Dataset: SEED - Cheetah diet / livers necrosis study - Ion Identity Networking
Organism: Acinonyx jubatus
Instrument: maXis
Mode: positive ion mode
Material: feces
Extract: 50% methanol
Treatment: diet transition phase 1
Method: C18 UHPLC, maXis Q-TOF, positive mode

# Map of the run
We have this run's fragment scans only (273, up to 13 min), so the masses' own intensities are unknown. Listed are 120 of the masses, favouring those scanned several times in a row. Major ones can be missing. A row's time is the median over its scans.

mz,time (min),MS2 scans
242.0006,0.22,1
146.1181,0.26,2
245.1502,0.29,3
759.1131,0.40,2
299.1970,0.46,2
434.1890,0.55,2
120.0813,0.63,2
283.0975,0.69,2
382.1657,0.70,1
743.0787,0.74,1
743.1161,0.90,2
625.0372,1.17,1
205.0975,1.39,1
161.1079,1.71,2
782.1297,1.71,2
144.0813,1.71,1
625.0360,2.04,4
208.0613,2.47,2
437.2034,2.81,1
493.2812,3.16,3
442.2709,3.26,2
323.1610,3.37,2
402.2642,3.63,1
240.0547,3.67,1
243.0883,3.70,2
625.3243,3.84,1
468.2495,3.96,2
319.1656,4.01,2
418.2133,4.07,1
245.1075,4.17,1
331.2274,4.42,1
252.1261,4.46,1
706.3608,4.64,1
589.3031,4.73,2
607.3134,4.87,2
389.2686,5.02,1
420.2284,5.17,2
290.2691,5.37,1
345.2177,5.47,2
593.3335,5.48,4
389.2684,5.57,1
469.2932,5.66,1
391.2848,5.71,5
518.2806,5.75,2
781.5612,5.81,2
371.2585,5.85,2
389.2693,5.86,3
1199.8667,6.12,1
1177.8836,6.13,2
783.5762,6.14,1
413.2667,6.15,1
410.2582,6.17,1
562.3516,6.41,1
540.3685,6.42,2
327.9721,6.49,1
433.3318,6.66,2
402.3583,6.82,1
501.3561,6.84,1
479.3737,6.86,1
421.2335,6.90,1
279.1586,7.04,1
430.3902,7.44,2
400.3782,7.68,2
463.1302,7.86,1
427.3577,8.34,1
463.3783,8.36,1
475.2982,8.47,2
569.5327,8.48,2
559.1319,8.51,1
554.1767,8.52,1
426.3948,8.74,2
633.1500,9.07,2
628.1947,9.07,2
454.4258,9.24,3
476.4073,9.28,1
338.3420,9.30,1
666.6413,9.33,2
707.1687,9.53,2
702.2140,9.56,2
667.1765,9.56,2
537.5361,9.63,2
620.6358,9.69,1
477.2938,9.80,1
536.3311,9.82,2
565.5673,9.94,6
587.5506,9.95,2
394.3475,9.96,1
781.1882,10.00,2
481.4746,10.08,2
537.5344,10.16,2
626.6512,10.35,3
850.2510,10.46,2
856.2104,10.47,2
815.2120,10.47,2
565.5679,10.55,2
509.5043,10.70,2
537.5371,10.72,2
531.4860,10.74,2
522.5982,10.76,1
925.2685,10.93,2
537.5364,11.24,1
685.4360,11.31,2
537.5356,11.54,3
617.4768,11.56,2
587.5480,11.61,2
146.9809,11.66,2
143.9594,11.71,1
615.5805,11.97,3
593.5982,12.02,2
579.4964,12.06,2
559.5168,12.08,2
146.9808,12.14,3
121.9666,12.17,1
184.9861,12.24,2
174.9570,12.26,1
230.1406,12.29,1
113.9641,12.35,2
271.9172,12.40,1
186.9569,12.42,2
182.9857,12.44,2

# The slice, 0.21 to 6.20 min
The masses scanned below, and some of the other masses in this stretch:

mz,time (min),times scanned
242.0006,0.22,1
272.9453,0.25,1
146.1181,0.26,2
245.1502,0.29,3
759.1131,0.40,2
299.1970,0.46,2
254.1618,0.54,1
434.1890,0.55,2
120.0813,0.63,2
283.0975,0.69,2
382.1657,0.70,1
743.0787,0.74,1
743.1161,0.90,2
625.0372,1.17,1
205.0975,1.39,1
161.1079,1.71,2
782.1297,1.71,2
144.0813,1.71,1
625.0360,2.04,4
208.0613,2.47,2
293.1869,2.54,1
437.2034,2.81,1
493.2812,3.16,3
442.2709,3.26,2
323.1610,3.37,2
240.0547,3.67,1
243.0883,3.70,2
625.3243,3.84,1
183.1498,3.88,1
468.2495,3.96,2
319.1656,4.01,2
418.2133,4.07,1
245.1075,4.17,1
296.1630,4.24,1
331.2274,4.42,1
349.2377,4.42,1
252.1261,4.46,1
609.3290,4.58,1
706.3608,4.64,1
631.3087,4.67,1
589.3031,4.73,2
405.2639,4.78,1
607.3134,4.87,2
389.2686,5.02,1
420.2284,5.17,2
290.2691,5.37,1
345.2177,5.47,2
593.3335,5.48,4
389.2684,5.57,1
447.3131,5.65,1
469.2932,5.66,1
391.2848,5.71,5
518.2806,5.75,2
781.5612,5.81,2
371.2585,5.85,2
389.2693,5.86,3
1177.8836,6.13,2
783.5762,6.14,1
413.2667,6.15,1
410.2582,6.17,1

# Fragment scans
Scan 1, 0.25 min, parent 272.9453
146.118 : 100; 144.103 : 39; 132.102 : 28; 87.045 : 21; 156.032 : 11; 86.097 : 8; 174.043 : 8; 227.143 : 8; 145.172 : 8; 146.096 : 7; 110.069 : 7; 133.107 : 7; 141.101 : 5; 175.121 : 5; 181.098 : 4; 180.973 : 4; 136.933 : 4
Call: No annotation.

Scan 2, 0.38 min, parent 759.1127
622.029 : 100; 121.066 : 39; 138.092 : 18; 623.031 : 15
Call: Fragments with one fitting formula: 138.092 C8H12NO+, 121.066 C8H9O+.

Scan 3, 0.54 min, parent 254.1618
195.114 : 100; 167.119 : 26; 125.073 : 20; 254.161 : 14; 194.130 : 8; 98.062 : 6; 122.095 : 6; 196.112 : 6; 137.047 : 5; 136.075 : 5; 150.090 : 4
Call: [M+H]+ of C11H19N5O2; a weak lead is Verpacamide A, NC(N)=NCCCC1NC(=O)C2CCCN2C1=O or something close to it. Class: Carboxylic acids and derivatives.
Annotated peaks:
  m/z 254.161 C11H20N5O2+ precursor
  m/z 195.114 C10H15N2O2+ (loss of CH5N3)
  m/z 194.130 C10H16N3O+ (loss of CH4N2O)
  m/z 167.119 C9H15N2O+ (loss of C2H5N3O)
  m/z 137.047 C5H5N4O+

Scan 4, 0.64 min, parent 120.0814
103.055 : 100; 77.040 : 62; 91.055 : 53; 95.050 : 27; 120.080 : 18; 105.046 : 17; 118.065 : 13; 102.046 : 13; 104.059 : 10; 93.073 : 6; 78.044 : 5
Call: Ion formula probably C8H10N+. A better scan would help confirm this.
Annotated peaks:
  m/z 120.080 C8H10N+ precursor
  m/z 103.055 C8H7+ (loss of NH3)
  m/z 102.046 C8H6+•
  m/z 91.055 C7H7+ (loss of CH3N)
  m/z 77.040 C6H5+ (loss of C2H5N)

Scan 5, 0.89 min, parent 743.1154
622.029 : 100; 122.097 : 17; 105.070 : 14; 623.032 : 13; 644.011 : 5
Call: Fragments with one fitting formula: 122.097 C8H12N+, 105.070 C8H9+.

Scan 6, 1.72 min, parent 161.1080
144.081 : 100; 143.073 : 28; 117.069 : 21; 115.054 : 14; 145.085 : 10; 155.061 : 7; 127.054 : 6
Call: Likely Tryptamine, NCCc1c[nH]c2ccccc12 (C10H12N2, [M+H]+).
Chance of each structure for C10H12N2 [M+H]+:
  Tryptamine, NCCc1c[nH]c2ccccc12 0.83
  not listed 0.17
Annotated peaks:
  m/z 144.081 C10H10N+ (loss of NH3)
  m/z 143.073 C10H9N+•
  m/z 117.069 C9H9+ (loss of CH4N2)
  m/z 115.054 C9H7+ (loss of CH6N2)

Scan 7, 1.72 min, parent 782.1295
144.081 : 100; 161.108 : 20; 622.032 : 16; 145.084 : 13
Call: Fragments with one fitting formula: 161.108 C10H13N2+, 144.081 C10H10N+.

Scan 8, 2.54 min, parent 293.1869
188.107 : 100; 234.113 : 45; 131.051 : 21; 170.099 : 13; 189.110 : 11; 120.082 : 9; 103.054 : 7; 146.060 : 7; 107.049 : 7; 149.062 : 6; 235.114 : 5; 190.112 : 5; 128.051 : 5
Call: Precursor loses C3H9N to 234.113. Ranked ion formulas (unconfirmed): C16H25N2O3+, score 0.25.

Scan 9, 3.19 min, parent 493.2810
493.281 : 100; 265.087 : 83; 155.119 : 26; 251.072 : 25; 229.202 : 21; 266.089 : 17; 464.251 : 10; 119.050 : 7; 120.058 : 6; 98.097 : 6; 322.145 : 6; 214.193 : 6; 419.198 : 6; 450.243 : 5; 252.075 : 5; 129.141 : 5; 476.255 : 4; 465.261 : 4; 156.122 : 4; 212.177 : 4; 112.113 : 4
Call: [M+H]+ of C28H36N4O4; a weak lead is O=C1C2c3cc(ccc3OC2c2ccc(O)cc2)C2CC(O)=NCCCN1CCCCNCCCN2 or something close to it.
Chance of each structure for C28H36N4O4 [M+H]+:
  O=C1C2c3cc(ccc3OC2c2ccc(O)cc2)C2CC(O)=NCCCN1CCCCNCCCN2 0.35
  O=C1CC2NCCCNCCCCN(CCCN1)C(=O)C=Cc1ccc(O)c(c1)Oc1ccc2cc1 0.12
  O=C1CC2NCCCNCCCCN(CCCN1)C(=O)C1c3c(cccc32)OC1c1ccc(O)cc1 0.11
  O=C1CC2NCCCCNCCCN(CCCN1)C(=O)C1c3cc2ccc3OC1c1ccc(O)cc1 0.06
  not listed 0.36
Annotated peaks:
  m/z 493.281 C28H37N4O4+ precursor
  m/z 476.255 C28H34N3O4+ (loss of NH3)
  m/z 419.198 C25H27N2O4+ (loss of C3H10N2)
  m/z 322.145 C20H20NO3+
  m/z 265.087 C17H13O3+
  m/z 229.202 C11H25N4O+
  m/z 214.193 C11H24N3O+
  m/z 212.177 C11H22N3O+
  m/z 155.119 C8H15N2O+
  m/z 119.050 C8H7O+
  m/z 112.113 C7H14N+
  m/z 98.097 C6H12N+

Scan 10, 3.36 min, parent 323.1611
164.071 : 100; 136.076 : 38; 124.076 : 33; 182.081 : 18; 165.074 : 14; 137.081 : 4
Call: Ion formula probably C16H23N2O5+.
Annotated peaks:
  m/z 182.081 C9H12NO3+
  m/z 164.071 C9H10NO2+
  m/z 136.076 C8H10NO+
  m/z 124.076 C7H10NO+

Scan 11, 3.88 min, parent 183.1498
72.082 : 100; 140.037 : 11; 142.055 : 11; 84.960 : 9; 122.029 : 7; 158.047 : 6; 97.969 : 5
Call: Ion formula probably C10H19N2O+.
Annotated peaks:
  m/z 72.082 C4H10N+

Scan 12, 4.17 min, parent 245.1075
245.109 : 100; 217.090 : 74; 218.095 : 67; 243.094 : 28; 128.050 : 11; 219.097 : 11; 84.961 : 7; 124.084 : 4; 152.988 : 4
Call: Ion formula probably C17H13N2+. This spectrum alone may not be enough to confirm it.

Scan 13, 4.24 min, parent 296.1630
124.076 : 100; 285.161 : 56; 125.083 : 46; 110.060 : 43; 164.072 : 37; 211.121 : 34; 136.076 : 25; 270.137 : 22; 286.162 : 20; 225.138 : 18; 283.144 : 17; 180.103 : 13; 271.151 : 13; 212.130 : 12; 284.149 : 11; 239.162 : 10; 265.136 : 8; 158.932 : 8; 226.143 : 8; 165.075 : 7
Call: Fragments with one fitting formula: 136.076 C8H10NO+, 124.076 C7H10NO+, 110.060 C6H8NO+. Commonly read as 136.076 (tyrosine immonium), though other structures fit.

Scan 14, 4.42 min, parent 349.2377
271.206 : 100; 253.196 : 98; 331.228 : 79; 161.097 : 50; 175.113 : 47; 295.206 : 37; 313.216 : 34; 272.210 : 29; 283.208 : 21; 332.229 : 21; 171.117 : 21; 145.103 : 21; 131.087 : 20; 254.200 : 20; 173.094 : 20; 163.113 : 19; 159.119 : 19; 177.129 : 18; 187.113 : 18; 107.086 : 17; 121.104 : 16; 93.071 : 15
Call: [M+H]+ of C21H32O4; best candidate, uncertain: Alfadolone, CC12CC(=O)C3C(CCC4CC(O)CCC43C)C1CCC2C(=O)CO.
Chance of each structure for C21H32O4 [M+H]+:
  Alfadolone, CC12CC(=O)C3C(CCC4CC(O)CCC43C)C1CCC2C(=O)CO 0.52
  CC(=O)C1(O)CCC2C3CCC4CC(O)CCC4(C)C3C(=O)CC21C 0.19
  CC12CCC3C(CCC4=CC(=O)CC(O)C43C)C1CCC2C(O)CO 0.05
  CC(=O)C1CCC2C3CCC4CC(O)C(O)CC4(C)C3C(=O)CC12C 0.03
  not listed 0.21
Annotated peaks:
  m/z 331.228 C21H31O3+ (loss of H2O)
  m/z 313.216 C21H29O2+ (loss of 2 H2O)
  m/z 295.206 C21H27O+ (loss of 3 H2O)
  m/z 271.206 C19H27O+ (loss of C2H6O3)
  m/z 253.196 C19H25+
  m/z 187.113 C13H15O+
  m/z 177.129 C12H17O+
  m/z 175.113 C12H15O+
  m/z 171.117 C13H15+
  m/z 163.113 C11H15O+
  m/z 161.097 C11H13O+
  m/z 145.103 C11H13+
  m/z 131.087 C10H11+
  m/z 107.086 C8H11+
  m/z 93.071 C7H9+

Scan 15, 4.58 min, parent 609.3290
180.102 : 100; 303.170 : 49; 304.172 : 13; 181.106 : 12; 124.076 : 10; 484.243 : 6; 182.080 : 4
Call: Likely formula C33H44N4O7 ([M+H]+, ion C33H45N4O7+).
Annotated peaks:
  m/z 303.170 C17H23N2O3+
  m/z 180.102 C10H14NO2+
  m/z 124.076 C7H10NO+

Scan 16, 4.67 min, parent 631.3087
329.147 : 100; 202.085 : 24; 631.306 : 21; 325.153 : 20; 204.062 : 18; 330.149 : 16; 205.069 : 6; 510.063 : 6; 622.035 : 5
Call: Ion formula probably C33H44N4NaO7+.
Chance of each structure for C33H44N4O7 [M+Na]+:
  CCC1=C(C)C(Cc2[nH]c(Cc3[nH]c(CC4NC(=O)C(C)=C4CCO)c(C)c3CCC(=O)O)c(CCC(=O)O)c2C)NC1=O 0.25
  not listed 0.75
Annotated peaks:
  m/z 631.306 C33H44N4NaO7+ precursor
  m/z 204.062 C6H10N3O5+
  m/z 202.085 C10H13NNaO2+

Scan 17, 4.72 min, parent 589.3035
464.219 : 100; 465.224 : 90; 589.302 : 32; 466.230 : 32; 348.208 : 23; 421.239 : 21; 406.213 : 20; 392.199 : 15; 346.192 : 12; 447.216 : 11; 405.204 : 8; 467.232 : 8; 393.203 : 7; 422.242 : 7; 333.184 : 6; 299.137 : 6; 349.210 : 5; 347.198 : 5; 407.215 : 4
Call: Likely formula C33H40N4O6 ([M+H]+, ion C33H41N4O6+).
Chance of each structure for C33H40N4O6 [M+H]+:
  CC=C1C(=CC2=NC(=Cc3[nH]c(CC4NC(=O)C(CC)=C4C)c(C)c3CCC(=O)O)C(CCC(=O)O)=C2C)NC(=O)C1C (in silico) 0.13
  not listed 0.87
Annotated peaks:
  m/z 589.302 C33H41N4O6+ precursor
  m/z 464.219 C26H30N3O5+
  m/z 447.216 C26H29N3O4+•
  m/z 406.213 C24H28N3O3+
  m/z 405.204 C21H29N2O6+
  m/z 392.199 C23H26N3O3+
  m/z 348.208 C22H26N3O+
  m/z 346.192 C22H24N3O+
  m/z 299.137 C12H19N4O5+

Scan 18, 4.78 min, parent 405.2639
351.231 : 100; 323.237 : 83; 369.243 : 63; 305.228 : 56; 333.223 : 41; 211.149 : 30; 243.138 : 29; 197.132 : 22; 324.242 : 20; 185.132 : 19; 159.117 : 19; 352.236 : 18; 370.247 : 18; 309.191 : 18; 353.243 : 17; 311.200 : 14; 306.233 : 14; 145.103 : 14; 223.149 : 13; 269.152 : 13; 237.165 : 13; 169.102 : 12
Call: Composition C24H37O5+; not identified further.

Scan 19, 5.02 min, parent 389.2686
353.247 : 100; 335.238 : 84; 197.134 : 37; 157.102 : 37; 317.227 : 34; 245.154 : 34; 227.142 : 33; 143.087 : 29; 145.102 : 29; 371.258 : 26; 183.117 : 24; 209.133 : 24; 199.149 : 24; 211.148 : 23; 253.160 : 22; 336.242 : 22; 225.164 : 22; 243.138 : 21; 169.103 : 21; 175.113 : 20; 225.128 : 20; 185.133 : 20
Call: Composition C24H37O4+; not identified further.
Annotated peaks:
  m/z 371.258 C24H35O3+ (loss of H2O)
  m/z 335.238 C24H31O+ (loss of 3 H2O)
  m/z 317.227 C24H29+
  m/z 245.154 C16H21O2+
  m/z 243.138 C16H19O2+
  m/z 225.164 C17H21+
  m/z 211.148 C16H19+
  m/z 209.133 C16H17+
  m/z 199.149 C15H19+
  m/z 197.134 C15H17+
  m/z 185.133 C14H17+
  m/z 183.117 C14H15+
  m/z 175.113 C12H15O+
  m/z 169.103 C13H13+
  m/z 157.102 C12H13+
  m/z 145.102 C11H13+
  m/z 143.087 C11H11+

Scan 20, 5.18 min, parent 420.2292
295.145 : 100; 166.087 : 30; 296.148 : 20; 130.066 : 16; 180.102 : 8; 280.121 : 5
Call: Ion formula probably C25H30N3O3+.
Annotated peaks:
  m/z 295.145 C18H19N2O2+
  m/z 180.102 C10H14NO2+
  m/z 166.087 C9H12NO2+
  m/z 130.066 C9H8N+

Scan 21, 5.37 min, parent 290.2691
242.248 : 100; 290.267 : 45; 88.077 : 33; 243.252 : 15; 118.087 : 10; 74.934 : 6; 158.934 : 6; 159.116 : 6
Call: Ion formula probably C16H36NO3+.
Chance of each structure for C16H36NO3 [M]+:
  dodecyl-hydroxy-bis(2-hydroxyethyl)azanium, CCCCCCCCCCCC[N+](O)(CCO)CCO 0.43
  not listed 0.57
Annotated peaks:
  m/z 290.267 C16H36NO3+ precursor
  m/z 242.248 C15H32NO+ (loss of CH4O2)
  m/z 118.087 C5H12NO2+

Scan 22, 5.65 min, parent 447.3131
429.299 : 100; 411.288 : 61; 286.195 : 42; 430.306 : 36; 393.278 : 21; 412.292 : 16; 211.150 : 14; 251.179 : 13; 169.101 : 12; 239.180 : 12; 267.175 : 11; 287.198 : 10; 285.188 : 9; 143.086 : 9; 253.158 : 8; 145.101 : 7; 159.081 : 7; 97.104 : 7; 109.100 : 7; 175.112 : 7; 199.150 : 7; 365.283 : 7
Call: Fragments with one fitting formula: 143.086 C11H11+.

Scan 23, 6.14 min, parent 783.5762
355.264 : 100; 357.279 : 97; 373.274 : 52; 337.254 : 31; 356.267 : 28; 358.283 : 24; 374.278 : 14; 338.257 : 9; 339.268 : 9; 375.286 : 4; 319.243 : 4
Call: [M+H]+ of C48H78O8; a weak lead is CC(CCC(=O)O)C1CCC2C3C(O)CC4CC(OC(=O)CCC(C)C5CCC6C7C(O)CC8CC(O)CCC8(C)C7CC(O)C56C)CCC4(C)C3CCC12C or something close to it.
Chance of each structure for C48H78O8 [M+H]+:
  CC(CCC(=O)O)C1CCC2C3C(O)CC4CC(OC(=O)CCC(C)C5CCC6C7C(O)CC8CC(O)CCC8(C)C7CC(O)C56C)CCC4(C)C3CCC12C 0.38
  CC(CCC(=O)OC1CCC2(C)C(C1)CC(O)C1C2CC(O)C2(C)C(C(C)CCC(=O)O)CCC12)C1CCC2C3CCC4CC(O)CCC4(C)C3CC(O)C12C 0.10
  CC(CCC(=O)OC1CCC2(C)C(C1)CC(O)C1C2CC(O)C2(C)C(C(C)CCC(=O)O)CCC12)C1CCC2C3C(O)CC4CC(O)CCC4(C)C3CCC12C 0.07
  not listed 0.45
Annotated peaks:
  m/z 373.274 C24H37O3+
  m/z 357.279 C24H37O2+
  m/z 355.264 C24H35O2+
  m/z 337.254 C24H33O+
  m/z 319.243 C24H31+

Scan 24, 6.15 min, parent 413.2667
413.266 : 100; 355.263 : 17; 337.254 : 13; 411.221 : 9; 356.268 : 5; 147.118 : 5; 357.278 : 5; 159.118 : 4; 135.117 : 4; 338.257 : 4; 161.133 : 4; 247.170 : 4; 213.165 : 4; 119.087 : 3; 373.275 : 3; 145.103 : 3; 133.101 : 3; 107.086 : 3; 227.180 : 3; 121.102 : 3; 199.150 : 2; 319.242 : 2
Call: Likely formula C24H38O4 ([M+Na]+, ion C24H38NaO4+). Class: Steroids and steroid derivatives.
Annotated peaks:
  m/z 413.266 C24H38NaO4+ precursor
  m/z 373.275 C24H37O3+ (loss of HNaO)
  m/z 357.278 C22H38NaO2+ (loss of C2O2)
  m/z 337.254 C24H33O+
  m/z 247.170 C16H23O2+
  m/z 227.180 C17H23+
  m/z 213.165 C16H21+
  m/z 199.150 C15H19+
  m/z 161.133 C12H17+
  m/z 159.118 C12H15+
  m/z 147.118 C11H15+
  m/z 135.117 C10H15+
  m/z 133.101 C10H13+
  m/z 121.102 C9H13+
  m/z 119.087 C9H11+
  m/z 107.086 C8H11+

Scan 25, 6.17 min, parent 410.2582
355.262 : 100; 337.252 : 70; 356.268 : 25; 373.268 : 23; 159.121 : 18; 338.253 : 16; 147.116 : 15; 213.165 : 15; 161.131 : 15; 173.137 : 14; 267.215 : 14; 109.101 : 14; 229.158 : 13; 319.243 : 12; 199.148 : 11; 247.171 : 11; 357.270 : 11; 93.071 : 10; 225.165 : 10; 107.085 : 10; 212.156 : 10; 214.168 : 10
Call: Fragments with one fitting formula: 109.101 C8H13+.

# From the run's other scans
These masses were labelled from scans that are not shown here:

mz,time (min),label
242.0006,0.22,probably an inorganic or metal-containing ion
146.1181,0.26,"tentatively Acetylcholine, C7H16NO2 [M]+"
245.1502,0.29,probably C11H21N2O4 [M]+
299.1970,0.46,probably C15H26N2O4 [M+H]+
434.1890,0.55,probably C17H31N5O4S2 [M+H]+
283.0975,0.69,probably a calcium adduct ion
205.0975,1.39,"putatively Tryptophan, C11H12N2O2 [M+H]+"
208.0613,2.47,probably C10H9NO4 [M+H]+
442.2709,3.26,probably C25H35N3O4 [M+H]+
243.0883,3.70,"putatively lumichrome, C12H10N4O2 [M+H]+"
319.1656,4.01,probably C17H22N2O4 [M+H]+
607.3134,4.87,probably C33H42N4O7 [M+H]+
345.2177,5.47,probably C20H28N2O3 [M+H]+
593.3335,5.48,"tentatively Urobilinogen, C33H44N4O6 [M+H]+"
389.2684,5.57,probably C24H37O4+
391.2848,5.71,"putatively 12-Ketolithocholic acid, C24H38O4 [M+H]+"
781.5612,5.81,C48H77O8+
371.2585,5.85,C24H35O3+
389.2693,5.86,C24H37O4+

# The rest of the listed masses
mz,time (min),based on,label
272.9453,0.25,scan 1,not assigned
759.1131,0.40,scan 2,not assigned
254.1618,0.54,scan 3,"tentatively Verpacamide A or an isomer, C11H19N5O2 [M+H]+"
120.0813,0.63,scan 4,tentatively C8H10N+
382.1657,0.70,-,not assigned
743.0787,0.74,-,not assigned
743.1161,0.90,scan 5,not assigned
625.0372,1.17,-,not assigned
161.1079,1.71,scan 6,"likely Tryptamine, C10H12N2 [M+H]+"
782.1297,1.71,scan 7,not assigned
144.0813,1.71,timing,probably [M+H-NH3]+ of the molecule that gives 161.1079 (likely Tryptamine)
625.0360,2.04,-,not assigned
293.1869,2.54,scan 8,not assigned
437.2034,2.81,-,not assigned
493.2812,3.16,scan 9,"tentatively O=C1C2c3cc(ccc3OC2c2ccc(O)cc2)C2CC(O)=NCCCN1CCCCNCCCN2 or an isomer, C28H36N4O4 [M+H]+"
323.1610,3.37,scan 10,tentatively C16H23N2O5+
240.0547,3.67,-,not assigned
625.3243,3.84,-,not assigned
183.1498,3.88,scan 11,tentatively C10H19N2O+
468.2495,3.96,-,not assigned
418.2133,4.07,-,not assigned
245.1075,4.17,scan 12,tentatively C17H13N2+
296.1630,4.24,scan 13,not assigned
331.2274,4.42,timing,probably [M+H-H2O]+ of the molecule that gives 349.2377 (tentatively Alfadolone)
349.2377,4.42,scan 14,"tentatively Alfadolone, C21H32O4 [M+H]+"
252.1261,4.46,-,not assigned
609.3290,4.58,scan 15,probably C33H44N4O7 [M+H]+
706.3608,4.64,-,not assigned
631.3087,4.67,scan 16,tentatively C33H44N4NaO7+
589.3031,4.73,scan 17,probably C33H40N4O6 [M+H]+
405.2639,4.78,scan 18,probably C24H37O5+
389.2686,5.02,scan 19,C24H37O4+
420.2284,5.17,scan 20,tentatively C25H30N3O3+
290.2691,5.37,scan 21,tentatively C16H36NO3+
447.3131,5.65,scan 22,not assigned
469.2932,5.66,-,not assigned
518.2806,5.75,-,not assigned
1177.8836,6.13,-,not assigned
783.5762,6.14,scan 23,"tentatively CC(CCC(=O)O)C1CCC2C3C(O)CC4CC(OC(=O)CCC(C)C5CCC6C7C(O)CC8CC(O)CCC8(C)C7CC(O)C56C)CCC4(C)C3CCC12C or an isomer, C48H78O8 [M+H]+"
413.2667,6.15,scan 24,probably C24H38O4 [M+Na]+
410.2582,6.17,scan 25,not assigned

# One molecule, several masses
- At 1.71 min, 2 masses probably come from one molecule, likely Tryptamine (C10H12N2): 161.1079 [M+H]+ and 144.0813 [M+H-NH3]+.
- At 4.42 min, 2 masses probably come from one molecule, tentatively Alfadolone (C21H32O4): 349.2377 [M+H]+ and 331.2274 [M+H-H2O]+.